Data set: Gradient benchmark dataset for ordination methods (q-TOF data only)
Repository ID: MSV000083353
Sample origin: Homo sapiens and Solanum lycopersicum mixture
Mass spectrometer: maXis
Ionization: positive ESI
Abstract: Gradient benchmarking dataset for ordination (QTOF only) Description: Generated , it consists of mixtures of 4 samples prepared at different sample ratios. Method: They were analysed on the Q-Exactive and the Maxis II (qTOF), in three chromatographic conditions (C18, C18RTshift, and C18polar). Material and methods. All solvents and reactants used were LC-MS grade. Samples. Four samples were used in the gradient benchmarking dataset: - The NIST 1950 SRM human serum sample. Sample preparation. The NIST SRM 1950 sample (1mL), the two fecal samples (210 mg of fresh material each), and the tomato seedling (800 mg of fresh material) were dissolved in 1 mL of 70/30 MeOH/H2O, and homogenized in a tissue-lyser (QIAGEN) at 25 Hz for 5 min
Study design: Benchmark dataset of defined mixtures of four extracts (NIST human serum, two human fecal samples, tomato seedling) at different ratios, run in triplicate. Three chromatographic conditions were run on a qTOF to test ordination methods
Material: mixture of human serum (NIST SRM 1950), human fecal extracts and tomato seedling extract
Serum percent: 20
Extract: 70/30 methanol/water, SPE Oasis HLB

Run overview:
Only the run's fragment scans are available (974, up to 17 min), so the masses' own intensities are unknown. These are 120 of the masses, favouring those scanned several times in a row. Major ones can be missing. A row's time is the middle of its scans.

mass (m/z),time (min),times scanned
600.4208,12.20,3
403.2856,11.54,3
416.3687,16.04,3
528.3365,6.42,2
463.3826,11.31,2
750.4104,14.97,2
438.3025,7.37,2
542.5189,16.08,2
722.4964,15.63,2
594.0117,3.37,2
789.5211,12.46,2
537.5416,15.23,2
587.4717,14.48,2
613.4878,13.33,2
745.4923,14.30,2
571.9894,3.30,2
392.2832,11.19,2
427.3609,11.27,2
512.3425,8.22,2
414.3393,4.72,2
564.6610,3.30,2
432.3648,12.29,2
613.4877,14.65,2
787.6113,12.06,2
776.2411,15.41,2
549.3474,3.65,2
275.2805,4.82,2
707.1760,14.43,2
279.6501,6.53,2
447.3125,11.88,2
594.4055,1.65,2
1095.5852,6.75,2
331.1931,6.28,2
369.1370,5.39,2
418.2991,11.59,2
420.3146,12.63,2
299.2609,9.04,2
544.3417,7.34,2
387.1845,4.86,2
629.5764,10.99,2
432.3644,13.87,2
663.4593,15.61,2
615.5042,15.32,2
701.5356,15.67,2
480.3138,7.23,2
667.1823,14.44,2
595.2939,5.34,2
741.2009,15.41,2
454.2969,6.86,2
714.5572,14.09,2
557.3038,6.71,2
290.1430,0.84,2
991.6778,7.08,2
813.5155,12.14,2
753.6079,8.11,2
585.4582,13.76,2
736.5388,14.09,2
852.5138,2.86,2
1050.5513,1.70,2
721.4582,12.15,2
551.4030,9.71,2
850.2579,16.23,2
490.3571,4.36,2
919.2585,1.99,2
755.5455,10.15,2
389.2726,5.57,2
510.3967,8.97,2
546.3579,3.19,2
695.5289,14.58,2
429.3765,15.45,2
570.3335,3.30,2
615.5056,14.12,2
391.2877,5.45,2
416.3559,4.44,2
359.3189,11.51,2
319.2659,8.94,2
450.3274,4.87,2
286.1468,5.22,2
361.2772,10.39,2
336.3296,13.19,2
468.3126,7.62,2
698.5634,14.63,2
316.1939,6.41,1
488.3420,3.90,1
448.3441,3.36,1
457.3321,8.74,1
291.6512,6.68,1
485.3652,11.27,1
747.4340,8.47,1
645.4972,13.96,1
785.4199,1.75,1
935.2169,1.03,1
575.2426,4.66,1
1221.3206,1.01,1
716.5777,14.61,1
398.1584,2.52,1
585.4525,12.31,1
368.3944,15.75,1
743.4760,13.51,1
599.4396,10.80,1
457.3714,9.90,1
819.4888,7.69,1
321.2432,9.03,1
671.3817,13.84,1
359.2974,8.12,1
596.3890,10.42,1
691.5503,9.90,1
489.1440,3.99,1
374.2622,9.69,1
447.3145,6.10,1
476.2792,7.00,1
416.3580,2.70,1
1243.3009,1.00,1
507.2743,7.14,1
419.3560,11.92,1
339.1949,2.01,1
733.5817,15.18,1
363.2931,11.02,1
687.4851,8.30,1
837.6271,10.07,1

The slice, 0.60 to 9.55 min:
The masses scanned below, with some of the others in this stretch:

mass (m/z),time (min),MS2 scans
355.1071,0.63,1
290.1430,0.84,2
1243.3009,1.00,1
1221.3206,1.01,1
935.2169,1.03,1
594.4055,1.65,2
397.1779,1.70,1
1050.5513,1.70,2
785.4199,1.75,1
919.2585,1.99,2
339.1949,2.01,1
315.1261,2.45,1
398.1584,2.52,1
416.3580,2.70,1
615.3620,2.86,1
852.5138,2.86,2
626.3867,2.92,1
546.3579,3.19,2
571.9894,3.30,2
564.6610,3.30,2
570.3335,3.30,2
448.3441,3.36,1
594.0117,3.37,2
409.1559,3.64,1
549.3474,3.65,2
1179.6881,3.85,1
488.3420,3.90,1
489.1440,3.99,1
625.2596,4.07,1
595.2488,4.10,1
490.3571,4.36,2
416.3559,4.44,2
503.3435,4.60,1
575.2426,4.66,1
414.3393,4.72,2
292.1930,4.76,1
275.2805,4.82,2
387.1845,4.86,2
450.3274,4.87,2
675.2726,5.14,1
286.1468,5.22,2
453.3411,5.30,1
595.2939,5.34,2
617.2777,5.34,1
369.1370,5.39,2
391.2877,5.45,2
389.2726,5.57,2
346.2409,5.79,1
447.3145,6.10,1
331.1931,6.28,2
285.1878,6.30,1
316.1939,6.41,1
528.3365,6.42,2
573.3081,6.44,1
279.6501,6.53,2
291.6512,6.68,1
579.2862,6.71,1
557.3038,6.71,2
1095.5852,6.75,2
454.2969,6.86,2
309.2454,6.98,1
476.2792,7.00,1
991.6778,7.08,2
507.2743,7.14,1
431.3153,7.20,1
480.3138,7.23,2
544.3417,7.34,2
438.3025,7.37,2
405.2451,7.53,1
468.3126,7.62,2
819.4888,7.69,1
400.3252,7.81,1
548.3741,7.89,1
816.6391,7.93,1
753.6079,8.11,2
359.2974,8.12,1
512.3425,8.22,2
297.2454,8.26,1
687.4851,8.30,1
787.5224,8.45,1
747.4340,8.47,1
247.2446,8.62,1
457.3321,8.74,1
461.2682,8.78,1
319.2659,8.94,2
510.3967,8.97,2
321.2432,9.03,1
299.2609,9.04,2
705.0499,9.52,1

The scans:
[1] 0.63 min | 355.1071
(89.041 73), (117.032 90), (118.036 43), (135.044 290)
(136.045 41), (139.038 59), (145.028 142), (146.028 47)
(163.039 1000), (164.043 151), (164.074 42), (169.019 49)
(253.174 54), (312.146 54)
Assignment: Fragment formulas: 163.039 C9H7O3+, 135.044 C8H7O2+. Ion formula C16H19O9+; adduct and structure open. (p = 0.97).
Chance of each structure for C16H18O9 [M+H]+:
  Chlorogenic Acid, O=C(C=Cc1ccc(O)c(O)c1)OC1CC(O)(C(=O)O)CC(O)C1O 0.28
  O=COC1(O)CC(O)C(O)C(OC(=O)C=Cc2ccc(O)c(O)c2)C1 0.05
  Cryptochlorogenic acid, O=C(C=Cc1ccc(O)c(O)c1)OC1C(O)CC(O)(C(=O)O)CC1O 0.04
  none of these 0.63

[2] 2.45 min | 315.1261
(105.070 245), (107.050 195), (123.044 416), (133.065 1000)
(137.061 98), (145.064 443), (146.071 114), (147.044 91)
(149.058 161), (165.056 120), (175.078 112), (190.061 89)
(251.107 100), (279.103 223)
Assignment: Ion C18H19O5+, likely [M+H]+ of C18H18O5; structure open. (p = 0.91).
Chance of each structure for C18H18O5 [M+H]+:
  5-Hydroxyenterolactone, O=C1OCC(Cc2cccc(O)c2)C1Cc1cc(O)cc(O)c1 0.21
  4'-Hydroxyenterolactone, O=C1OCC(Cc2ccc(O)c(O)c2)C1Cc1cccc(O)c1 0.10
  4-Hydroxyenterolactone, O=C1OCC(Cc2cccc(O)c2)C1Cc1ccc(O)c(O)c1 0.08
  2-Hydroxyenterolactone, O=C1OCC(Cc2cccc(O)c2)C1Cc1cccc(O)c1O 0.04
  6-Hydroxyenterolactone, O=C1OCC(Cc2cccc(O)c2)C1Cc1cc(O)ccc1O 0.04
  none of these 0.53

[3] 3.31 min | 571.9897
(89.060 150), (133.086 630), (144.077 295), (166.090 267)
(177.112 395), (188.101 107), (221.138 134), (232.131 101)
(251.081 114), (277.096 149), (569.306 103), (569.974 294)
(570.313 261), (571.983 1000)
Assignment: Low-mass fragments fit 144.077 C5H10N3O2+, 89.060 C4H9O2+.

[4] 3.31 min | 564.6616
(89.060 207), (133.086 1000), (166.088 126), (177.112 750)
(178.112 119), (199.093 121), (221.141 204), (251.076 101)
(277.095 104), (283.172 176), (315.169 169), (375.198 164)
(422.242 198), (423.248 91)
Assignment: Low-mass fragments fit 133.086 C6H13O3+, 89.060 C4H9O2+.

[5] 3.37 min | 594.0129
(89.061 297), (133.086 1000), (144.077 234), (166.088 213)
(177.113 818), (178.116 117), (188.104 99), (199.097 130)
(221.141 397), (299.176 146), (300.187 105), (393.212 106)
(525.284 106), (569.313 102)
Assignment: Low-mass fragments fit 144.077 C5H10N3O2+, 133.086 C6H13O3+.

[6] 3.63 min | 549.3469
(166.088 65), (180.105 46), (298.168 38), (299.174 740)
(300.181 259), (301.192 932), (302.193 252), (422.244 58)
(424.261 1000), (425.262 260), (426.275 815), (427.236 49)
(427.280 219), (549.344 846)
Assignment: Ion C32H45N4O4+, likely [M+H]+ of C32H44N4O4; structure open. (p = 0.95) Class: Tetrapyrroles and derivatives.

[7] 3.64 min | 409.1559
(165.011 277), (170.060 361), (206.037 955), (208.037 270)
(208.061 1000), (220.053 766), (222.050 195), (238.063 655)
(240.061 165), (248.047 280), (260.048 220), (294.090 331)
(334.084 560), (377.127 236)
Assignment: Mass differences fit CH4O to 377.127. [M+H]+ of C20H25ClN2O5; best candidate, uncertain: amlodipine, CCOC(=O)C1=C(COCCN)NC(C)=C(C(=O)OC)C1c1ccccc1Cl. (p = 0.61).
Chance of each structure for C20H25ClN2O5 [M+H]+:
  amlodipine, CCOC(=O)C1=C(COCCN)NC(C)=C(C(=O)OC)C1c1ccccc1Cl 0.61
  none of these 0.39

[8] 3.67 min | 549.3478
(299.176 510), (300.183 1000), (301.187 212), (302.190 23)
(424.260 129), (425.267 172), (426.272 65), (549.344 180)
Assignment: Ion C32H45N4O4+, likely [M+H]+ of C32H44N4O4; structure open. A better scan would help confirm this. (p = 0.87)

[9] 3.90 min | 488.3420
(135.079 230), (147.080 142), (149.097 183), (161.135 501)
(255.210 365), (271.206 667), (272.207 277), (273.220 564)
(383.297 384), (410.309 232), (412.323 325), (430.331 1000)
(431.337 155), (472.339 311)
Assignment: Low-mass fragments fit 149.097 C10H13O+.

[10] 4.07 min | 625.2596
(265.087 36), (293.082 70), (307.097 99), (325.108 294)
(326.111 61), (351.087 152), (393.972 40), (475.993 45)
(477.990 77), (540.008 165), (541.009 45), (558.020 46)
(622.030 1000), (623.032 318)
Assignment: Ion formula C36H37N2O8+; adduct and structure open. Some main peaks are unassigned, so the spectrum may be mixed.

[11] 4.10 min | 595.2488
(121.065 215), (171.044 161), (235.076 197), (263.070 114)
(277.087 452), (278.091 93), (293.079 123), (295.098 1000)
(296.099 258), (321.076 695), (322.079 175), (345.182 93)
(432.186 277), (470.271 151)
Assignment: Ion C35H35N2O7+, likely [M+H]+ of C35H34N2O7; structure open. (p = 0.92).
Chance of each structure for C35H34N2O7 [M+H]+:
  COc1cc(C2Oc3ccc(C=CC(=O)NCCc4ccc(O)cc4)cc3C2C(=O)NCCc2ccc(O)cc2)ccc1O 0.45
  COc1cc(C=CC(=O)NCCc2ccc(O)cc2)cc2c1OC(c1ccc(O)cc1)C2C(=O)NCCc1ccc(O)cc1 (in silico) 0.06
  none of these 0.49

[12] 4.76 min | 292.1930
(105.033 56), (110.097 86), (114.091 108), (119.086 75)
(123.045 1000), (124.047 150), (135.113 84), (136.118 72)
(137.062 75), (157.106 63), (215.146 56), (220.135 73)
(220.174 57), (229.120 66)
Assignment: Ion formula C17H26NO3+; adduct and structure open. (p = 0.91)

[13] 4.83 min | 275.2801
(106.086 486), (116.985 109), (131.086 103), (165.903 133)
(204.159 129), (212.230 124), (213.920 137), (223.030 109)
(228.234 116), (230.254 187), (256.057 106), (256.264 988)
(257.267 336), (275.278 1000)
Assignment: Not annotated.

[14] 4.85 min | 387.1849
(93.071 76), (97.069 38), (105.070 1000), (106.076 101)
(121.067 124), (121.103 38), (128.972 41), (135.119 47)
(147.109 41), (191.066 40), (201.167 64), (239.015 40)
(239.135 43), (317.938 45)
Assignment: Ion C22H27O6+, likely [M+H]+ of C22H26O6; structure open. A better scan would help confirm this. (p = 0.86).
Chance of each structure for C22H26O6 [M+H]+:
  Cc1ccc(C2OC3COC(c4ccc(C)cc4)OC3C(C(O)CO)O2)cc1 0.46
  Cc1ccc(C2OCC(C3OC(c4ccc(C)cc4)OC3C(O)CO)O2)cc1 0.05
  Cc1ccc(C2OCC(C(O)C(O)C3COC(c4ccc(C)cc4)O3)O2)cc1 0.03
  none of these 0.46

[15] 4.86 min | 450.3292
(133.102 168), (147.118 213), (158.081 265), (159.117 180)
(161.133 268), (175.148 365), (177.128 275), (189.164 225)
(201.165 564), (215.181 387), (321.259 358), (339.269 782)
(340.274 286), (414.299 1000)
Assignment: Low-mass fragments fit 161.133 C12H17+, 159.117 C12H15+, 147.118 C11H15+, 133.102 C10H13+.

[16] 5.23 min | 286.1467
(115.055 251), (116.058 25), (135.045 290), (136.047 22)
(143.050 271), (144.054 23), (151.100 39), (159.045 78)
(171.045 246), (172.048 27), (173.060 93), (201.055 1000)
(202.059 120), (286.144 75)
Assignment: Assigned product ions: 201.055 C12H9O3+, 143.050 C10H7O+, 135.045 C8H7O2+. Ion formula C17H20NO3+; adduct and structure open. (p = 1.00)

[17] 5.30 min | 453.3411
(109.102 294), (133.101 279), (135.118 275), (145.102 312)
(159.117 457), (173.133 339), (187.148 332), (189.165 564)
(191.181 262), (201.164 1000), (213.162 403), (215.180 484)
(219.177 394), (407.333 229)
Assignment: Assigned ions: 201.164 C15H21+, 189.165 C14H21+. Ion formula C30H45O3+; adduct and structure open. (p = 1.00)

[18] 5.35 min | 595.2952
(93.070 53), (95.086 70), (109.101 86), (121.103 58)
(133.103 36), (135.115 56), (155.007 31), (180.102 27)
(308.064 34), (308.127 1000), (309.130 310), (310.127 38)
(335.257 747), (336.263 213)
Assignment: Assigned product ions: 335.257 C21H35O3+, 109.101 C8H13+, 95.086 C7H11+, 93.070 C7H9+. A weak lead: LPI 18:3, C27H47O12P, [M+H]+. (p = 0.61)

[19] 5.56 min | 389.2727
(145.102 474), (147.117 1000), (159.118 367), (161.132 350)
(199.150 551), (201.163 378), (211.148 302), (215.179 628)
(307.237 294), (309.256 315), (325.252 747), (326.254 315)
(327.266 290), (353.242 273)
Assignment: Tentatively 3,12-Diketocholanic acid, CC(CCC(=O)O)C1CCC2C3CCC4CC(=O)CCC4(C)C3CC(=O)C12C or a related isomer (C24H36O4, [M+H]+). (p = 0.52). Class: Steroids and steroid derivatives.
Chance of each structure for C24H36O4 [M+H]+:
  3,12-Diketocholanic acid, CC(CCC(=O)O)C1CCC2C3CCC4CC(=O)CCC4(C)C3CC(=O)C12C 0.39
  7,12-Dioxo-5beta-cholan-24-oic acid, CC(CCC(=O)O)C1CCC2C3C(=O)CC4CCCCC4(C)C3CC(=O)C12C 0.03
  none of these 0.58

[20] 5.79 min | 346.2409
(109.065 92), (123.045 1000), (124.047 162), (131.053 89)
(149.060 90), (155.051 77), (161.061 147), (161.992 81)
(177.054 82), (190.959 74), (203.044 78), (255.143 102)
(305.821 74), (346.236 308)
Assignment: Ion formula C21H32NO3+; adduct and structure open. (p = 0.95)

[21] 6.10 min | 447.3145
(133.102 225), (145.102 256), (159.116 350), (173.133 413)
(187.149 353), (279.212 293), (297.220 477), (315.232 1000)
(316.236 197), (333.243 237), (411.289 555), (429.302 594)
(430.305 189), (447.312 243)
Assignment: Peaks explained: 429.302 C27H41O4+, 411.289 C27H39O3+, 315.232 C21H31O2+. Ion C27H43O5+, likely [M+H]+ of C27H42O5; structure open. (p = 0.90).
Chance of each structure for C27H42O5 [M+H]+:
  CC1CCC2(OC1)OC1CC3C4CCC5CC(O)C(O)CC5(C)C4CC(=O)C3(C)C1C2C 0.25
  CC1CCC2(OC1)OC1CC3C4CCC5CC(O)CCC5(C)C4CC(=O)C3(C)C1(O)C2C 0.12
  CC1CCC2(OC1)OC1(O)CC3C4CCC5CC(O)CCC5(C)C4CC(=O)C3(C)C1C2C 0.04
  none of these 0.59

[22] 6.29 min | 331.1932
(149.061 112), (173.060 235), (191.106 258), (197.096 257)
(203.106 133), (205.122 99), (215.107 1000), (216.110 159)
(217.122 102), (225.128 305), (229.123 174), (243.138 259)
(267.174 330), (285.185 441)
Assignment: Mass differences fit CH2O2 to 285.185, CH2O2 + H2O to 267.174. Tentatively CC(C)c1cc(O)c2c(c1O)C1CC3C(C)(C)CCCC23C(=O)O1 or a related isomer (C20H26O4, [M+H]+). (p = 0.51)

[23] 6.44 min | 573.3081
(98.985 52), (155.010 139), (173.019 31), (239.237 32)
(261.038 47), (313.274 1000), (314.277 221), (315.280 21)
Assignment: Lipid LPI 16:0 (C25H49O12P, [M+H]+); chains and positions are not fixed. (p = 0.99)

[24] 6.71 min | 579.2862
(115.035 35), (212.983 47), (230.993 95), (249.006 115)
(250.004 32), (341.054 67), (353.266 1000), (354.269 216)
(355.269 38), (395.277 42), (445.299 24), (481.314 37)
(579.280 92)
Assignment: Probably SQMG 16:0, C25H48O11S, as [M+Na]+. (p = 0.88)

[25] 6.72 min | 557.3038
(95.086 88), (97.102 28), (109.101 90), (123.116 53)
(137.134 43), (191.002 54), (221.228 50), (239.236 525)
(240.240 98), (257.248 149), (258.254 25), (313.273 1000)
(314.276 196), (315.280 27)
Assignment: Appears at about the same time as scan 24, and together they fit one molecule, C25H48O11S, as [M+Na]+ there and [M+H]+ here. Fragments: 313.273 C19H37O3+, 257.248 C16H33O2+, 239.236 C16H31O+, 109.101 C8H13+. A weak lead: SQMG 16:0, C25H48O11S, [M+H]+. (p = 0.66)

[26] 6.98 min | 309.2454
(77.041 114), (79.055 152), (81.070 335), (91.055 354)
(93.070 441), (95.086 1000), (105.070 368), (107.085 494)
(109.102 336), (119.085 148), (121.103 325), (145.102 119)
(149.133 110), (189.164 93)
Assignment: Fragments: 107.085 C8H11+, 105.070 C8H9+, 95.086 C7H11+, 93.070 C7H9+. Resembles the [M+H-H2O]+ spectrum of Avocadene 2-acetate (C=CCCCCCCCCCCCC(O)CC(CO)OC(C)=O, m/z 311.2581); the precursor differs by -H2. Ion formula C19H33O3+. Treat the relationship as a lead only.

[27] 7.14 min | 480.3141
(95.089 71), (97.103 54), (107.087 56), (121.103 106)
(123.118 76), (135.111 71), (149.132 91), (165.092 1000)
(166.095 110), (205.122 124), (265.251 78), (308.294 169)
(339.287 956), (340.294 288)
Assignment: Ion formula C23H47NO7P+; adduct and structure open. A better scan would help confirm this.

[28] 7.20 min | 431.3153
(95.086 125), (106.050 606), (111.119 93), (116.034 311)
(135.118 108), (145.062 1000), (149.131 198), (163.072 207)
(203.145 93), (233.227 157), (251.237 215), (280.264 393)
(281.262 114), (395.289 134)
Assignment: Ion C22H43N2O6+, likely [M+H]+ of C22H42N2O6; structure open. (p = 0.96)

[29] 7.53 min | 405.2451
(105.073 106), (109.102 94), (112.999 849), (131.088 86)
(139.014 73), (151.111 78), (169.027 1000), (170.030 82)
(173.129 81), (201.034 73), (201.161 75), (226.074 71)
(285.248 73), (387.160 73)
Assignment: Low-mass fragments fit 173.129 C8H17N2O2+, 139.014 C5H3N2O3+, 109.102 C8H13+.

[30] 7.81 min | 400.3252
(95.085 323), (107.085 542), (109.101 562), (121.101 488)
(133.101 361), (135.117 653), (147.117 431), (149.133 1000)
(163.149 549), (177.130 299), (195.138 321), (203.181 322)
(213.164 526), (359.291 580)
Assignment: Ion formula C26H42NO2+; adduct and structure open. This ion alone may not settle the call. (p = 0.92)

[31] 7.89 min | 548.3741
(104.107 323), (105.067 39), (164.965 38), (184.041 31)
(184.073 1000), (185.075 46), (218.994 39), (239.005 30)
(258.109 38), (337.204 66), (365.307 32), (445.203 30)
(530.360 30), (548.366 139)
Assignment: Lipid: LPC 20:2 (C28H54NO7P, [M+H]+). Double-bond position and branching are not determined.

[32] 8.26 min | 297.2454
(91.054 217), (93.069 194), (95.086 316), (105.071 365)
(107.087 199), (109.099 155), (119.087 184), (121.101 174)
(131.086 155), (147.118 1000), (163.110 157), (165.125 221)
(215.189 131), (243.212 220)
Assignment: Assigned ions: 243.212 C18H27+, 147.118 C11H15+, 105.071 C8H9+, 95.086 C7H11+. Ion formula C18H33O3+; adduct and structure open. (p = 1.00)

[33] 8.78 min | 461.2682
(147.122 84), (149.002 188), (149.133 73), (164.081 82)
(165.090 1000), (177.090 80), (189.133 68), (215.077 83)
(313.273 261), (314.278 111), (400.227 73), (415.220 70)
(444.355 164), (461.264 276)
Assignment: Ion formula probably C25H37N2O6+. (p = 0.52)

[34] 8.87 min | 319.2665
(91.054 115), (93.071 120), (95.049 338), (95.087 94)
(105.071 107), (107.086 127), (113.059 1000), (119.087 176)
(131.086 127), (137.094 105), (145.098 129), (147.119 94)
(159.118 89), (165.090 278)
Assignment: Ion formula C21H35O2+; adduct and structure open. A better scan would help confirm this. (p = 0.95)

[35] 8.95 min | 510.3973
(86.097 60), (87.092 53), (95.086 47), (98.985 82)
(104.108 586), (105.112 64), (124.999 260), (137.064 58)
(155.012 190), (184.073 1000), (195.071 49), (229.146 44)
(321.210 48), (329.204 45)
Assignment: Peaks explained: 184.073 C5H15NO4P+, 104.108 C5H14NO+. A weak lead: LPC O-18:0, C26H56NO6P, [M+H]+. (p = 0.56)

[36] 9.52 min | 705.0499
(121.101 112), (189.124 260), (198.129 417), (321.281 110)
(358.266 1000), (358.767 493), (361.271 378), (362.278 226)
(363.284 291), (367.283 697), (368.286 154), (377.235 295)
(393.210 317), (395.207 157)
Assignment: Low-mass fragments fit 121.101 C9H13+.

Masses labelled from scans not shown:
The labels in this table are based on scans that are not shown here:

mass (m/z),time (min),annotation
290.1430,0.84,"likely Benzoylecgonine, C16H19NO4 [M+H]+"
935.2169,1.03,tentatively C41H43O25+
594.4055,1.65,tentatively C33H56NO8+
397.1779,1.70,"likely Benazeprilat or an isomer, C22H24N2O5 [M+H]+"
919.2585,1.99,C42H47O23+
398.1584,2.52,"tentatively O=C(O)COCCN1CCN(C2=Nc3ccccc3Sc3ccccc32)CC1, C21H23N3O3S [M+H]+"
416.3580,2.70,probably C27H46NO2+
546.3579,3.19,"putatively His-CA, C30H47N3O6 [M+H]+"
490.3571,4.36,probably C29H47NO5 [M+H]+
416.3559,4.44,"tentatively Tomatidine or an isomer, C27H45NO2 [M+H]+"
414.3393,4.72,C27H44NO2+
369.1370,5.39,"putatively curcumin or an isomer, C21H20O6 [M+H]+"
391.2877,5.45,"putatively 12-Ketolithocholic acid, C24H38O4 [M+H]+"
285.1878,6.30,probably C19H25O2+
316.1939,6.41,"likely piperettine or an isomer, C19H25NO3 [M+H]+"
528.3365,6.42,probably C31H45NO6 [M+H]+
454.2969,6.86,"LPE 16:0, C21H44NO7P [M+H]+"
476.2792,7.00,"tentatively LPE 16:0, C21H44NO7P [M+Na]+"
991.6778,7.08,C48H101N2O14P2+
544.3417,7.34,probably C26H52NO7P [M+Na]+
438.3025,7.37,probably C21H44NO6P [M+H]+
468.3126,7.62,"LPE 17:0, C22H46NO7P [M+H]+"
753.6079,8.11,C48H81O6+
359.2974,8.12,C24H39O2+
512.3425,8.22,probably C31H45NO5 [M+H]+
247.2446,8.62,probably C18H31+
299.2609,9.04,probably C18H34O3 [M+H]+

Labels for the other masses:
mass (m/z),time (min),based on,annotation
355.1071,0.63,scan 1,C16H19O9+
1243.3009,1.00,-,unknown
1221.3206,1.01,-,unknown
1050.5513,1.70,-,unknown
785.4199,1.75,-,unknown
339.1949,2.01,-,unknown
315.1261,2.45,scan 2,probably C18H18O5 [M+H]+
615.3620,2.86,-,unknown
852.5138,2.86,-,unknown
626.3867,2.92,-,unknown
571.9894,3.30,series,"probably an ethoxylated polymer, one of a series with steps of C2H4O"
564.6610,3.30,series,"probably an ethoxylated polymer, one of a series with steps of C2H4O"
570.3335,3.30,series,"probably an ethoxylated polymer, one of a series with steps of C2H4O"
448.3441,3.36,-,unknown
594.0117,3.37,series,"probably an ethoxylated polymer, one of a series with steps of C2H4O"
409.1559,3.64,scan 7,"tentatively amlodipine, C20H25ClN2O5 [M+H]+"
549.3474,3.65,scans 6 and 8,probably C32H44N4O4 [M+H]+
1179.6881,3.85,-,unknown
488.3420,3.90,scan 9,unknown
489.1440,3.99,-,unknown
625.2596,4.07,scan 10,probably C36H37N2O8+ (the spectrum may be mixed)
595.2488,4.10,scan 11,probably C35H34N2O7 [M+H]+
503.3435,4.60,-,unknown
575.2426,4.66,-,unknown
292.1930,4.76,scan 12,C17H26NO3+
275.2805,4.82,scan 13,unknown
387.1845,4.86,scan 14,probably C22H26O6 [M+H]+
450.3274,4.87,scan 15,unknown
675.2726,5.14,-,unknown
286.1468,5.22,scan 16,C17H20NO3+
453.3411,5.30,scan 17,C30H45O3+
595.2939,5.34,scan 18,"tentatively LPI 18:3, C27H47O12P [M+H]+"
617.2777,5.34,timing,probably [M+Na]+ of the molecule that gives 595.2939 (tentatively LPI 18:3)
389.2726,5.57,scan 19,"tentatively 3,12-Diketocholanic acid or an isomer, C24H36O4 [M+H]+"
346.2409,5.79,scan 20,C21H32NO3+
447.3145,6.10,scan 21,probably C27H42O5 [M+H]+
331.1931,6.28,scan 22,"tentatively CC(C)c1cc(O)c2c(c1O)C1CC3C(C)(C)CCCC23C(=O)O1 or an isomer, C20H26O4 [M+H]+"
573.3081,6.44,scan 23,"LPI 16:0, C25H49O12P [M+H]+"
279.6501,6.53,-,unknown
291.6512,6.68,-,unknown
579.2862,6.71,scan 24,"likely SQMG 16:0, C25H48O11S [M+Na]+"
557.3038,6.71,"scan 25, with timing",probably [M+H]+ of the molecule that gives 579.2862 (likely SQMG 16:0)
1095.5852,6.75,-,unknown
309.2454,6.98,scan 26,C19H33O3+
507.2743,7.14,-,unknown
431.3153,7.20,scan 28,probably C22H42N2O6 [M+H]+
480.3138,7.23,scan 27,probably C23H47NO7P+
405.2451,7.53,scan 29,unknown
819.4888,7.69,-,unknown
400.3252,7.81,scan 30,probably C26H42NO2+
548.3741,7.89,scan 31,"LPC 20:2, C28H54NO7P [M+H]+"
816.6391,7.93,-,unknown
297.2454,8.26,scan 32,C18H33O3+
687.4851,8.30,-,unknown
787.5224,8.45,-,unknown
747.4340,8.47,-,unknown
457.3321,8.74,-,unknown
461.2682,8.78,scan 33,tentatively C25H37N2O6+
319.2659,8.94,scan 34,probably C21H35O2+
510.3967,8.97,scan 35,"tentatively LPC O-18:0, C26H56NO6P [M+H]+"
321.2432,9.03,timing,probably [M+Na]+ of the molecule that gives 299.2609 (C18H34O3)
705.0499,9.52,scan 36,unknown

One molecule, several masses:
- At 5.34 min, 2 masses probably come from one molecule, tentatively LPI 18:3 (C27H47O12P): 595.2939 [M+H]+ and 617.2777 [M+Na]+.
- At 6.71 min, 2 masses probably come from one molecule, likely SQMG 16:0 (C25H48O11S): 579.2862 [M+Na]+ and 557.3038 [M+H]+.
- At 9.04 min, 2 masses probably come from one molecule, C18H34O3: 299.2609 [M+H]+ and 321.2432 [M+Na]+.